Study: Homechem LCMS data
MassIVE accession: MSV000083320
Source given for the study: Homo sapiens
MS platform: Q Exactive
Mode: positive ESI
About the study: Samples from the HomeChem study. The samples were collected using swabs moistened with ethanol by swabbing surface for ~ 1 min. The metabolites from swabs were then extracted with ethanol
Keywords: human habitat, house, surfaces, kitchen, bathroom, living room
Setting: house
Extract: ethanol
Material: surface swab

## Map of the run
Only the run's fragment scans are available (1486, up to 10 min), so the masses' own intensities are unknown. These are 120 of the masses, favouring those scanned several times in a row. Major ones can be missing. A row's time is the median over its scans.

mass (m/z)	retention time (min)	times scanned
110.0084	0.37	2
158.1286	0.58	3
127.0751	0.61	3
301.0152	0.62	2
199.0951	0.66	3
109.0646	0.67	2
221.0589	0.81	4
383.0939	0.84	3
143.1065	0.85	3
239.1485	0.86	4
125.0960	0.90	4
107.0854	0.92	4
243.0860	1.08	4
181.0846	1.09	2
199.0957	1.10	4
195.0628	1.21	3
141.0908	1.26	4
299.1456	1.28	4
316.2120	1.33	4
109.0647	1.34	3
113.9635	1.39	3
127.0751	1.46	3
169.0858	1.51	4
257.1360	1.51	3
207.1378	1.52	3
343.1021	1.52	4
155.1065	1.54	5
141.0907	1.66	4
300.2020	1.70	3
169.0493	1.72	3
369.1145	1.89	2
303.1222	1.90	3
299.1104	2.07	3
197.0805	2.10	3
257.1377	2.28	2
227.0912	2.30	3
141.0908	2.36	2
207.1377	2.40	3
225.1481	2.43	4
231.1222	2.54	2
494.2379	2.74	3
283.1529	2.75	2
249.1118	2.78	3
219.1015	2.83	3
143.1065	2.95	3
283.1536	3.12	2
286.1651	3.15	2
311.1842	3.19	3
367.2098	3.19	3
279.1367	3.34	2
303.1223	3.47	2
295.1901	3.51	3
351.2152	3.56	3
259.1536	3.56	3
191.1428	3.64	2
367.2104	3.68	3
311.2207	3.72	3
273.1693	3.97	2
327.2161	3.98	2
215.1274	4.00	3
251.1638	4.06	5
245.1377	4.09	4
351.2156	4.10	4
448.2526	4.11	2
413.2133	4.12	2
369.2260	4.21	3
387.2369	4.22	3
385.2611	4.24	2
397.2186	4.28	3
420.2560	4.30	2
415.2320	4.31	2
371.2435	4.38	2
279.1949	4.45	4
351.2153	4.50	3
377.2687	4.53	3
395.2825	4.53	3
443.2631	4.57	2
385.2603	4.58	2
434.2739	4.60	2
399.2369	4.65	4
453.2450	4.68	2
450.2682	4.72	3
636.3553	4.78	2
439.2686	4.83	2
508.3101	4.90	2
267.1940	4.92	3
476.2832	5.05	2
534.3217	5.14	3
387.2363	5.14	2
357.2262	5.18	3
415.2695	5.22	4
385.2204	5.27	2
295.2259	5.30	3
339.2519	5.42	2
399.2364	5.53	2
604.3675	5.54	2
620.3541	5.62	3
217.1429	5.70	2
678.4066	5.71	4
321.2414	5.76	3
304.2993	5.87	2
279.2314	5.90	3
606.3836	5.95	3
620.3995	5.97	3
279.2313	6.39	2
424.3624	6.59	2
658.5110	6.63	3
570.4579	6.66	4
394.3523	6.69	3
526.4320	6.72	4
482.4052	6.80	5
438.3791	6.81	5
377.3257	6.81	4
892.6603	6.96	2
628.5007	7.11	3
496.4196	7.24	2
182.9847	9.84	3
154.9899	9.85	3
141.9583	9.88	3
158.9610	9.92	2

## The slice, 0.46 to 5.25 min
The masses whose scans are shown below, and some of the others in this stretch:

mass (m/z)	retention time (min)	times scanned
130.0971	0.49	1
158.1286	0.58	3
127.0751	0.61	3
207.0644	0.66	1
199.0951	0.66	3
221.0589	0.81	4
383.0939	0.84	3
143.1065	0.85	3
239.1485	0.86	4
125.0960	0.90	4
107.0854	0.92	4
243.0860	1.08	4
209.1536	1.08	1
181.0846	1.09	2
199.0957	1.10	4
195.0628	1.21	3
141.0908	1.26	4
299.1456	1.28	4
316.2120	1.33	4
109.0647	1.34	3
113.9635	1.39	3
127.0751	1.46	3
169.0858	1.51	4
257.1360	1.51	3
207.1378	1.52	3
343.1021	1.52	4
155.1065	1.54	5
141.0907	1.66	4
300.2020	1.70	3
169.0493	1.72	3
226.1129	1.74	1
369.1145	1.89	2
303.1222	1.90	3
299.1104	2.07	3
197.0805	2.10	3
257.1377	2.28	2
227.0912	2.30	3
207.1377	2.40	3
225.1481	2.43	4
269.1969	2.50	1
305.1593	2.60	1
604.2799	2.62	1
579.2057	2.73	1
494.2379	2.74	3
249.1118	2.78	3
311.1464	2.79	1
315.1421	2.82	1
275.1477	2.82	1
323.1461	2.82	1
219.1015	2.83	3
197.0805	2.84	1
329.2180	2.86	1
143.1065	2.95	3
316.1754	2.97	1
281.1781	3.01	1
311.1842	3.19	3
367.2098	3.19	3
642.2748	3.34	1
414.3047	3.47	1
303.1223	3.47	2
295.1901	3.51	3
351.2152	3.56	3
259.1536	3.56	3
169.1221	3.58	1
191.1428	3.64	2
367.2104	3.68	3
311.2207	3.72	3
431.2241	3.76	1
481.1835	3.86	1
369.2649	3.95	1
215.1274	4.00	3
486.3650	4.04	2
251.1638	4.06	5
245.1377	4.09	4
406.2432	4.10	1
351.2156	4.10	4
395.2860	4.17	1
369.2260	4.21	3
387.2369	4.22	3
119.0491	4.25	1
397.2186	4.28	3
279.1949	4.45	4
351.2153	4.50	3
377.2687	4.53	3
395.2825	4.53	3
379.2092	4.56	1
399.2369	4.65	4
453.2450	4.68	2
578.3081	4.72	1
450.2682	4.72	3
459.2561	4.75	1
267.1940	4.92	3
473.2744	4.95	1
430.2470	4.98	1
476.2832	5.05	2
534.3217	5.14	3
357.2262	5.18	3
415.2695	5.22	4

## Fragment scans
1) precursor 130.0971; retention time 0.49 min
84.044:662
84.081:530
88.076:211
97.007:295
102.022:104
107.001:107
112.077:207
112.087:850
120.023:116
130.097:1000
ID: C5H12N3O+; most likely C5H11N3O as [M+H]+. No structure assigned.
Peak formulas, by exact mass: 130.097: C5H12N3O+ (precursor); 112.087: C5H10N3+ loss of H2O; 88.076: C4H10NO+ loss of CH2N2; 84.044: C4H6NO+ loss of CH6N2

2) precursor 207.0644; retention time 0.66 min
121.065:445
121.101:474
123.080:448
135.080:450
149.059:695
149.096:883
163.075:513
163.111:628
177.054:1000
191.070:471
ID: Ion formula probably C11H11O4+. A better scan would help confirm this.
Peak formulas, by exact mass: 177.054: C10H9O3+ loss of CH2O; 163.075: C10H11O2+ loss of CO2; 149.059: C9H9O2+ loss of C2H2O2; 121.065: C8H9O+ loss of C3H2O3

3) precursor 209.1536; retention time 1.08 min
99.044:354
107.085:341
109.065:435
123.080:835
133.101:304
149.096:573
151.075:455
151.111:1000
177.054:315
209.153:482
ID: C13H21O2+; most likely C13H20O2 as [M+H]+. No structure assigned.
Peak formulas, by exact mass: 209.153: C13H21O2+ (precursor); 151.111: C10H15O+ loss of C3H6O; 151.075: C9H11O2+ loss of C4H10; 149.096: C10H13O+ loss of C3H8O; 133.101: C10H13+ loss of C3H8O2; 109.065: C7H9O+; 107.085: C8H11+; 99.044: C5H7O2+

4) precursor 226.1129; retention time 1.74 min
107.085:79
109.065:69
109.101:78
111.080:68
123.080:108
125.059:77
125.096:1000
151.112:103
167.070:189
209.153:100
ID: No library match. No confident formula. Fragments with one fitting formula: 151.112 C10H15O+.

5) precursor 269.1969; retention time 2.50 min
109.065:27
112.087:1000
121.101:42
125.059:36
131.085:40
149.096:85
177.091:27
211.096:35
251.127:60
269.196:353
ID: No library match. Tentative formulas, best first: C13H25N4O2+, score 0.23. Fragments with one fitting formula: 112.087 C5H10N3+.

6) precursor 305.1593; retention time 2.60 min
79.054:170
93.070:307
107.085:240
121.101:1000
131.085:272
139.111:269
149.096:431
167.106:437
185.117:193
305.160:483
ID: C14H25O7+; most likely C14H24O7 as [M+H]+. No structure assigned.
Peak formulas, by exact mass: 305.160: C14H25O7+ (precursor); 185.117: C10H17O3+; 167.106: C10H15O2+; 149.096: C10H13O+; 139.111: C9H15O+; 131.085: C10H11+; 121.101: C9H13+; 107.085: C8H11+; 93.070: C7H9+; 79.054: C6H7+

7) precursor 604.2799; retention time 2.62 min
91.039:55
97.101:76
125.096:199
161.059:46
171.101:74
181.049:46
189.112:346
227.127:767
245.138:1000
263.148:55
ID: C24H46NO16+; most likely C24H42O16 as [M+NH4]+. No structure assigned.
Peak formulas, by exact mass: 263.148: C12H23O6+; 245.138: C12H21O5+; 227.127: C12H19O4+; 189.112: C9H17O4+; 181.049: C9H9O4+; 171.101: C9H15O3+; 161.059: C10H9O2+; 97.101: C7H13+; 91.039: C3H7O3+

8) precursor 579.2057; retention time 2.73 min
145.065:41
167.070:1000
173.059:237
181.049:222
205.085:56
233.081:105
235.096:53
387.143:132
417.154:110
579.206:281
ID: The ion is C28H35O13+.
Peak formulas, by exact mass: 579.206: C28H35O13+ (precursor); 417.154: C22H25O8+; 387.143: C21H23O7+; 235.096: C13H15O4+; 233.081: C13H13O4+; 205.085: C12H13O3+; 181.049: C9H9O4+; 173.059: C11H9O2+; 167.070: C9H11O3+; 145.065: C10H9O+

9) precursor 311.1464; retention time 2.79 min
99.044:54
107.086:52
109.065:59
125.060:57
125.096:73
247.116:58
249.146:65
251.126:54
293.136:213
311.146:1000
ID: C14H24NaO6+; most likely C14H24O6 as [M+Na]+. No structure assigned.
Possible structures for C14H24O6 [M+Na]+ (probability): 3,10-dihydroxy-4,9-dimethyldodec-6-enedioic acid, CC(CC=CCC(C)C(O)CC(=O)O)C(O)CC(=O)O: 27%; something else: 73%
Peak formulas, by exact mass: 311.146: C14H24NaO6+ (precursor); 293.136: C14H22NaO5+ loss of H2O; 251.126: C12H20NaO4+ loss of C2H4O2; 249.146: C13H22NaO3+ loss of CH2O3; 247.116: C9H20NaO6+ loss of C5H4; 125.060: C7H9O2+; 109.065: C7H9O+; 107.086: C8H11+; 99.044: C5H7O2+

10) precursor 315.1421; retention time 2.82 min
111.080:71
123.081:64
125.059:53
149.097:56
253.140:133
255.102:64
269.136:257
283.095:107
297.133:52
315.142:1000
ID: A weak lead: MG 10:1;O3, C13H24O7, [M+Na]+. This ion alone may not settle the call.
Peak formulas, by exact mass: 315.142: C13H24NaO7+ (precursor); 269.136: C12H22NaO5+ loss of CH2O2; 253.140: C12H22NaO4+ loss of CH2O3; 149.097: C10H13O+; 125.059: C7H9O2+; 111.080: C7H11O+

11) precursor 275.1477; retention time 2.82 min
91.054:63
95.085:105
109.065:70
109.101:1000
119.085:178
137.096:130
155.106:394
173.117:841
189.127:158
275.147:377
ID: The ion is C13H23O6+. This ion alone may not settle the call.
Peak formulas, by exact mass: 275.147: C13H23O6+ (precursor); 173.117: C9H17O3+; 155.106: C9H15O2+; 137.096: C9H13O+; 119.085: C9H11+; 109.101: C8H13+; 109.065: C7H9O+; 95.085: C7H11+; 91.054: C7H7+

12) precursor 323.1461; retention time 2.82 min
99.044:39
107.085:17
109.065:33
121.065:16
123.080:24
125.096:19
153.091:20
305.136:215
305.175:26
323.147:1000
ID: C15H24NaO6+; most likely C15H24O6 as [M+Na]+. No structure assigned.
Peak formulas, by exact mass: 323.147: C15H24NaO6+ (precursor); 305.136: C15H22NaO5+ loss of H2O; 153.091: C9H13O2+; 121.065: C8H9O+; 109.065: C7H9O+; 107.085: C8H11+; 99.044: C5H7O2+

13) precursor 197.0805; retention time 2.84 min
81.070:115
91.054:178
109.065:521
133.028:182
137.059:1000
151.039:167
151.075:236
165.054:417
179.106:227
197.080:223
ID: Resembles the [M+H-H2O]+ spectrum of Genipin (COC(=O)C1=COC(O)C2C(CO)=CCC12, m/z 209.0808); the precursor differs by -C. That gives C10H13O4+. The link is tentative.
Peak formulas, by exact mass: 197.080: C10H13O4+ (precursor); 165.054: C9H9O3+ loss of CH4O; 151.075: C9H11O2+ loss of CH2O2; 137.059: C8H9O2+ loss of C2H4O2; 109.065: C7H9O+ loss of C3H4O3; 91.054: C7H7+

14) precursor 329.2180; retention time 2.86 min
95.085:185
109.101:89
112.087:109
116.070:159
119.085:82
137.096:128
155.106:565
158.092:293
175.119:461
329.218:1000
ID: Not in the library, but it fragments like a known compound (CCCC=CC(=O)NC(CCCNC(=N)N)C(=O)O) offset by +58.0419 = +C3H6O. That gives C15H28N4O4 ([M+H]+). The scaffold is a hypothesis.
Peak formulas, by exact mass: 329.218: C15H29N4O4+ (precursor); 175.119: C6H15N4O2+; 158.092: C6H12N3O2+; 155.106: C9H15O2+; 137.096: C9H13O+; 116.070: C5H10NO2+; 112.087: C5H10N3+

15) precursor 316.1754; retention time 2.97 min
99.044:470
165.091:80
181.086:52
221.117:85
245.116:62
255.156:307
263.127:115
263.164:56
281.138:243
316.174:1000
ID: C15H26NO6+; most likely C15H22O6 as [M+NH4]+. No structure assigned. A better scan would help confirm this.
Peak formulas, by exact mass: 316.174: C15H26NO6+ (precursor); 281.138: C15H21O5+ loss of H2O + NH3; 263.127: C15H19O4+ loss of 2 H2O + NH3; 245.116: C15H17O3+; 221.117: C13H17O3+; 181.086: C10H13O3+; 165.091: C10H13O2+; 99.044: C5H7O2+

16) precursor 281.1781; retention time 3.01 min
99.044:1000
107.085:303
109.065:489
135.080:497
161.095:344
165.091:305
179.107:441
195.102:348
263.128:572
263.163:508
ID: Ion formula probably C12H26NO6+. The selected precursor is its M+1 isotope peak.

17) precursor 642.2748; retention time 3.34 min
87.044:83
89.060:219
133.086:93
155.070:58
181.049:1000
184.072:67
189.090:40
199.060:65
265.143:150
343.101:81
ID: Tentatively COc1cc(C(=O)OCC2OC(OC3CC4(C)COC(C)(C3)C4(O)C=CC(C)=CC(=O)O)C(O)C(O)C2O)cc(OC)c1O or a related isomer (C30H40O14, [M+NH4]+).
Peak formulas, by exact mass: 343.101: C15H19O9+; 265.143: C15H21O4+; 199.060: C9H11O5+; 181.049: C9H9O4+; 155.070: C8H11O3+; 133.086: C6H13O3+; 89.060: C4H9O2+; 87.044: C4H7O2+

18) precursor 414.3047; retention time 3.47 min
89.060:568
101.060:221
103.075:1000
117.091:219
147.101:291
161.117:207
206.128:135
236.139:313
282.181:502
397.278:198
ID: C19H44NO8+; most likely C19H40O8 as [M+NH4]+. No structure assigned.
Peak formulas, by exact mass: 397.278: C19H41O8+ loss of NH3; 161.117: C8H17O3+; 147.101: C7H15O3+; 117.091: C6H13O2+; 103.075: C5H11O2+; 101.060: C5H9O2+; 89.060: C4H9O2+

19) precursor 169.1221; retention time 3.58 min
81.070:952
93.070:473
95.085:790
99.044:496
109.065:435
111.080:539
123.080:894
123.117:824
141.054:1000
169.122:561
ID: C10H17O2+; most likely C10H16O2 as [M+H]+. No structure assigned.
Peak formulas, by exact mass: 169.122: C10H17O2+ (precursor); 123.117: C9H15+ loss of CH2O2; 111.080: C7H11O+ loss of C3H6O; 109.065: C7H9O+ loss of C3H8O; 99.044: C5H7O2+ loss of C5H10; 95.085: C7H11+ loss of C3H6O2; 93.070: C7H9+ loss of C3H8O2; 81.070: C6H9+ loss of C4H8O2

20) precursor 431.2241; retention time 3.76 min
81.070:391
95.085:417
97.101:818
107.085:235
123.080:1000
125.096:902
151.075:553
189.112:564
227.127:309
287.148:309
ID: Ion formula probably C21H35O9+.
Peak formulas, by exact mass: 287.148: C14H23O6+; 227.127: C12H19O4+; 189.112: C9H17O4+; 151.075: C9H11O2+; 107.085: C8H11+; 97.101: C7H13+; 95.085: C7H11+; 81.070: C6H9+

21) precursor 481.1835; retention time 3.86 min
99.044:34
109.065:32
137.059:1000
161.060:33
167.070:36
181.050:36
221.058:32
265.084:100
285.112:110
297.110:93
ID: C27H29O8+; most likely C27H28O8 as [M+H]+. No structure assigned.
Peak formulas, by exact mass: 285.112: C17H17O4+; 265.084: C17H13O3+; 137.059: C8H9O2+

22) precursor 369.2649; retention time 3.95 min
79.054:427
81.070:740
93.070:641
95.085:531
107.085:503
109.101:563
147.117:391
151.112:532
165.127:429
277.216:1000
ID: Ion formula probably C21H37O5+.
Peak formulas, by exact mass: 277.216: C18H29O2+ loss of C3H8O3; 165.127: C11H17O+; 151.112: C10H15O+; 147.117: C11H15+; 109.101: C8H13+; 107.085: C8H11+; 95.085: C7H11+; 93.070: C7H9+; 81.070: C6H9+; 79.054: C6H7+

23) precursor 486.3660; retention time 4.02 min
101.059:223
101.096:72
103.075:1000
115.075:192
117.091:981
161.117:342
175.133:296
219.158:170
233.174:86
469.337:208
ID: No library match. Tentative formulas, best first: C27H49N3NaO3+, score 0.10. Fragments with one fitting formula: 161.117 C8H17O3+, 117.091 C6H13O2+, 115.075 C6H11O2+, 103.075 C5H11O2+, 101.096 C6H13O+, 101.059 C5H9O2+.

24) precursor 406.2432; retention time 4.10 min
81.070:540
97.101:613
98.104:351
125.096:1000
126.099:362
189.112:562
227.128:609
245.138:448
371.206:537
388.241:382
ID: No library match. Tentative formulas, best first: C19H36NO8+, score 0.52. The first would be C19H32O8 as [M+NH4]+. If C19H36NO8+: fragment formulas: 371.206 C19H31O7+, 245.138 C12H21O5+, 227.128 C12H19O4+, 189.112 C9H17O4+, 97.101 C7H13+, 81.070 C6H9+. Neutral losses: H2O + NH3 to 371.206.

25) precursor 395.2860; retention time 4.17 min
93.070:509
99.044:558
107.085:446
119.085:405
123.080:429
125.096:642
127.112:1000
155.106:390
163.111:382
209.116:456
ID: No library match. No confident formula. Fragments with one fitting formula: 163.111 C11H15O+, 155.106 C9H15O2+, 127.112 C8H15O+, 119.085 C9H11+, 107.085 C8H11+, 99.044 C5H7O2+, 93.070 C7H9+.

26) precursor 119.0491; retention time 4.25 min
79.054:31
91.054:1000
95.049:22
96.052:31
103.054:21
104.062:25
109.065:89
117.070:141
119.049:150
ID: The ion is C8H7O+.
Peak formulas, by exact mass: 119.049: C8H7O+ (precursor); 91.054: C7H7+ loss of CO

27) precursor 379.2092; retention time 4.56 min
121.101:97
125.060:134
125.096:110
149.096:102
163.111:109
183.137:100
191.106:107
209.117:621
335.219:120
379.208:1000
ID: Ion formula probably C19H32NaO6+. This ion alone may not settle the call.
Peak formulas, by exact mass: 379.208: C19H32NaO6+ (precursor); 335.219: C18H32NaO4+ loss of CO2; 209.117: C12H17O3+; 191.106: C12H15O2+; 183.137: C11H19O2+; 163.111: C11H15O+; 149.096: C10H13O+; 125.060: C7H9O2+; 121.101: C9H13+

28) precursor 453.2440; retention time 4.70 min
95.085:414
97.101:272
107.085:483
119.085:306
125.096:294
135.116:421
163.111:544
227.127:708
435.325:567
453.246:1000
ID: Ion formula probably C22H38NaO8+. This ion alone may not settle the call.
Peak formulas, by exact mass: 453.246: C22H38NaO8+ (precursor); 227.127: C12H19O4+; 163.111: C11H15O+; 135.116: C10H15+; 119.085: C9H11+; 107.085: C8H11+; 97.101: C7H13+; 95.085: C7H11+

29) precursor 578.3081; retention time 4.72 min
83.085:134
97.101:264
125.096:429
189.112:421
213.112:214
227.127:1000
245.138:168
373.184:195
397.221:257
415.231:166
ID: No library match. Tentative formulas, best first: C27H49NO10P+, score 0.79. If C27H49NO10P+: fragment formulas: 397.221 C21H33O7+, 245.138 C12H21O5+, 227.127 C12H19O4+, 213.112 C11H17O4+, 189.112 C9H17O4+, 97.101 C7H13+, 83.085 C6H11+.

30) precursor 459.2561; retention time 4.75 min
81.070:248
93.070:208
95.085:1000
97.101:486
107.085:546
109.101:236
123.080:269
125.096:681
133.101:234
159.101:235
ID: Ion formula probably C23H39O9+. A better scan would help confirm this.
Peak formulas, by exact mass: 159.101: C8H15O3+; 133.101: C10H13+; 109.101: C8H13+; 107.085: C8H11+; 97.101: C7H13+; 95.085: C7H11+; 93.070: C7H9+; 81.070: C6H9+

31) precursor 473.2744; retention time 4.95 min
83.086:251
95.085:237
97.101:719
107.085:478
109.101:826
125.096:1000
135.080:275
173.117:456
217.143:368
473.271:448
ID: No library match. Tentative formulas, best first: C24H41O9+, score 0.78. If C24H41O9+: fragments: 217.143 C11H21O4+, 173.117 C9H17O3+, 109.101 C8H13+, 107.085 C8H11+, 97.101 C7H13+, 95.085 C7H11+, 83.086 C6H11+.

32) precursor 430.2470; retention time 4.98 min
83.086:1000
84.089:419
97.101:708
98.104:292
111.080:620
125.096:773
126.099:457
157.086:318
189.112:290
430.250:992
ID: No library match. No confident formula. Fragments with one fitting formula: 157.086 C8H13O3+, 111.080 C7H11O+, 97.101 C7H13+, 83.086 C6H11+.

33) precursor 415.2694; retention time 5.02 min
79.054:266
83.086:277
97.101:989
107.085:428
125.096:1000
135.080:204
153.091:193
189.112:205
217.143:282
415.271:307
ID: Ion formula probably C22H39O7+. This ion alone may not settle the call.
Peak formulas, by exact mass: 415.271: C22H39O7+ (precursor); 217.143: C11H21O4+; 189.112: C9H17O4+; 153.091: C9H13O2+; 107.085: C8H11+; 97.101: C7H13+; 83.086: C6H11+; 79.054: C6H7+

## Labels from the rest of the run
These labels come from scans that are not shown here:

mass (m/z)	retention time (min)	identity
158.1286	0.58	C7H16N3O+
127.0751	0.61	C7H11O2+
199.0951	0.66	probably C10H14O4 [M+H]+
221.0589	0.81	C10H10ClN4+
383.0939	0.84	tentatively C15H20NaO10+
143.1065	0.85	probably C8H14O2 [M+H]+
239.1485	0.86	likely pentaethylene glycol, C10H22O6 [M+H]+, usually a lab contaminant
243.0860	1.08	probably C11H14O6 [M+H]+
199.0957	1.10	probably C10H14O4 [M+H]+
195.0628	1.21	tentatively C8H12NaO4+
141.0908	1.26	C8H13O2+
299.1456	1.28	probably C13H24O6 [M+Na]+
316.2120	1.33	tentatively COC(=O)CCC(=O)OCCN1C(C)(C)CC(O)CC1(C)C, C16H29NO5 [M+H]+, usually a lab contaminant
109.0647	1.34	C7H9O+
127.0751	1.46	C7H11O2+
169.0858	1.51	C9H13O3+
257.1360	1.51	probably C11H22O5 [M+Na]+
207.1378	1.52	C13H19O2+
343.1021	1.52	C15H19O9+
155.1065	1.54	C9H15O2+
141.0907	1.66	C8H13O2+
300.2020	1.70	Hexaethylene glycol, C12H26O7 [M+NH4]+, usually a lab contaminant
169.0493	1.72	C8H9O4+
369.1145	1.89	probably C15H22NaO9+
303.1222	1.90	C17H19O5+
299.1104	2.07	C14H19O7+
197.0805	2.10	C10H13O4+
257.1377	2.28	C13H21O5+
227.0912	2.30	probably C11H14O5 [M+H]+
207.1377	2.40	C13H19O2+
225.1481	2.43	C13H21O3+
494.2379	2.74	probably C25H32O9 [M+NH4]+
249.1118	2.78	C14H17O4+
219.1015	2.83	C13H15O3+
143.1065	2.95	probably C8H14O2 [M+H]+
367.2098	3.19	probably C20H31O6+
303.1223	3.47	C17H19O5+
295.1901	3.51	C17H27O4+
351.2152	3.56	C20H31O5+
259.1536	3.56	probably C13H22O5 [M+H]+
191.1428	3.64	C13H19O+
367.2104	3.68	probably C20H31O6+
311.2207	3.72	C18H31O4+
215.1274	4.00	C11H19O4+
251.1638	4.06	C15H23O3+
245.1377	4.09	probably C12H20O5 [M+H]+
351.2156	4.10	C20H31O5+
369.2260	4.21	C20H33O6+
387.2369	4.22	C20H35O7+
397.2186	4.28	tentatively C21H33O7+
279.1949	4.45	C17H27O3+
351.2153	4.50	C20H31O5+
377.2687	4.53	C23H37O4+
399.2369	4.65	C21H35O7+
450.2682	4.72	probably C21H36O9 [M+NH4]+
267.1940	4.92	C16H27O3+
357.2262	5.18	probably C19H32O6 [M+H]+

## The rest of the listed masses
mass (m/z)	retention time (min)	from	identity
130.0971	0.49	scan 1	probably C5H11N3O [M+H]+
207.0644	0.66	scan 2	tentatively C11H11O4+
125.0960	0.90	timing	probably [M+H-H2O]+ of the molecule that gives 143.1065 (C8H14O2)
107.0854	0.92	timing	probably [M+H-2H2O]+ of the molecule that gives 143.1065 (C8H14O2)
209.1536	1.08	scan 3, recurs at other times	probably C13H20O2 [M+H]+ (perhaps background, or a peak's tail)
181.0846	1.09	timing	probably [M+H-H2O]+ of the molecule that gives 199.0957 (C10H14O4)
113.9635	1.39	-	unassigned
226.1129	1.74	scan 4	unassigned
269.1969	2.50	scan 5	unassigned
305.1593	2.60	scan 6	probably C14H24O7 [M+H]+
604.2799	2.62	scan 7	probably C24H42O16 [M+NH4]+
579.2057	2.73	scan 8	C28H35O13+
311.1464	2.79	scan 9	probably C14H24O6 [M+Na]+
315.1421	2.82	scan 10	tentatively MG 10:1;O3, C13H24O7 [M+Na]+
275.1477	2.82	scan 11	probably C13H23O6+
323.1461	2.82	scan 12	probably C15H24O6 [M+Na]+
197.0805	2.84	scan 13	C10H13O4+
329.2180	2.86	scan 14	probably C15H28N4O4 [M+H]+
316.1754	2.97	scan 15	probably C15H22O6 [M+NH4]+
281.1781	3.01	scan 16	perhaps an isotope peak of C12H26NO6+
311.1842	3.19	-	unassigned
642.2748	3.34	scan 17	tentatively COc1cc(C(=O)OCC2OC(OC3CC4(C)COC(C)(C3)C4(O)C=CC(C)=CC(=O)O)C(O)C(O)C2O)cc(OC)c1O or an isomer, C30H40O14 [M+NH4]+
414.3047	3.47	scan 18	probably C19H40O8 [M+NH4]+
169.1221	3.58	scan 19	probably C10H16O2 [M+H]+
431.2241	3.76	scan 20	tentatively C21H35O9+
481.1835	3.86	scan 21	probably C27H28O8 [M+H]+
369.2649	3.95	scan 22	tentatively C21H37O5+
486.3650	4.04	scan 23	unassigned
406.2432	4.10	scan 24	unassigned
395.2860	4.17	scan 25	unassigned
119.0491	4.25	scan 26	C8H7O+
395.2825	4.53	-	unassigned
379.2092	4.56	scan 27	tentatively C19H32NaO6+
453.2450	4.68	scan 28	tentatively C22H38NaO8+
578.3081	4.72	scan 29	unassigned
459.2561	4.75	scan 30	tentatively C23H39O9+
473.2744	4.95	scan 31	unassigned
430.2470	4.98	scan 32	unassigned
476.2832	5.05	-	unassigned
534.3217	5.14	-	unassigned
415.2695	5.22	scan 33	tentatively C22H39O7+

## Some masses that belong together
- At 0.85 min, 3 masses probably come from one molecule, C8H14O2: 143.1065 [M+H]+, 125.0960 [M+H-H2O]+ and 107.0854 [M+H-2H2O]+.
- At 1.10 min, 2 masses probably come from one molecule, C10H14O4: 199.0957 [M+H]+ and 181.0846 [M+H-H2O]+.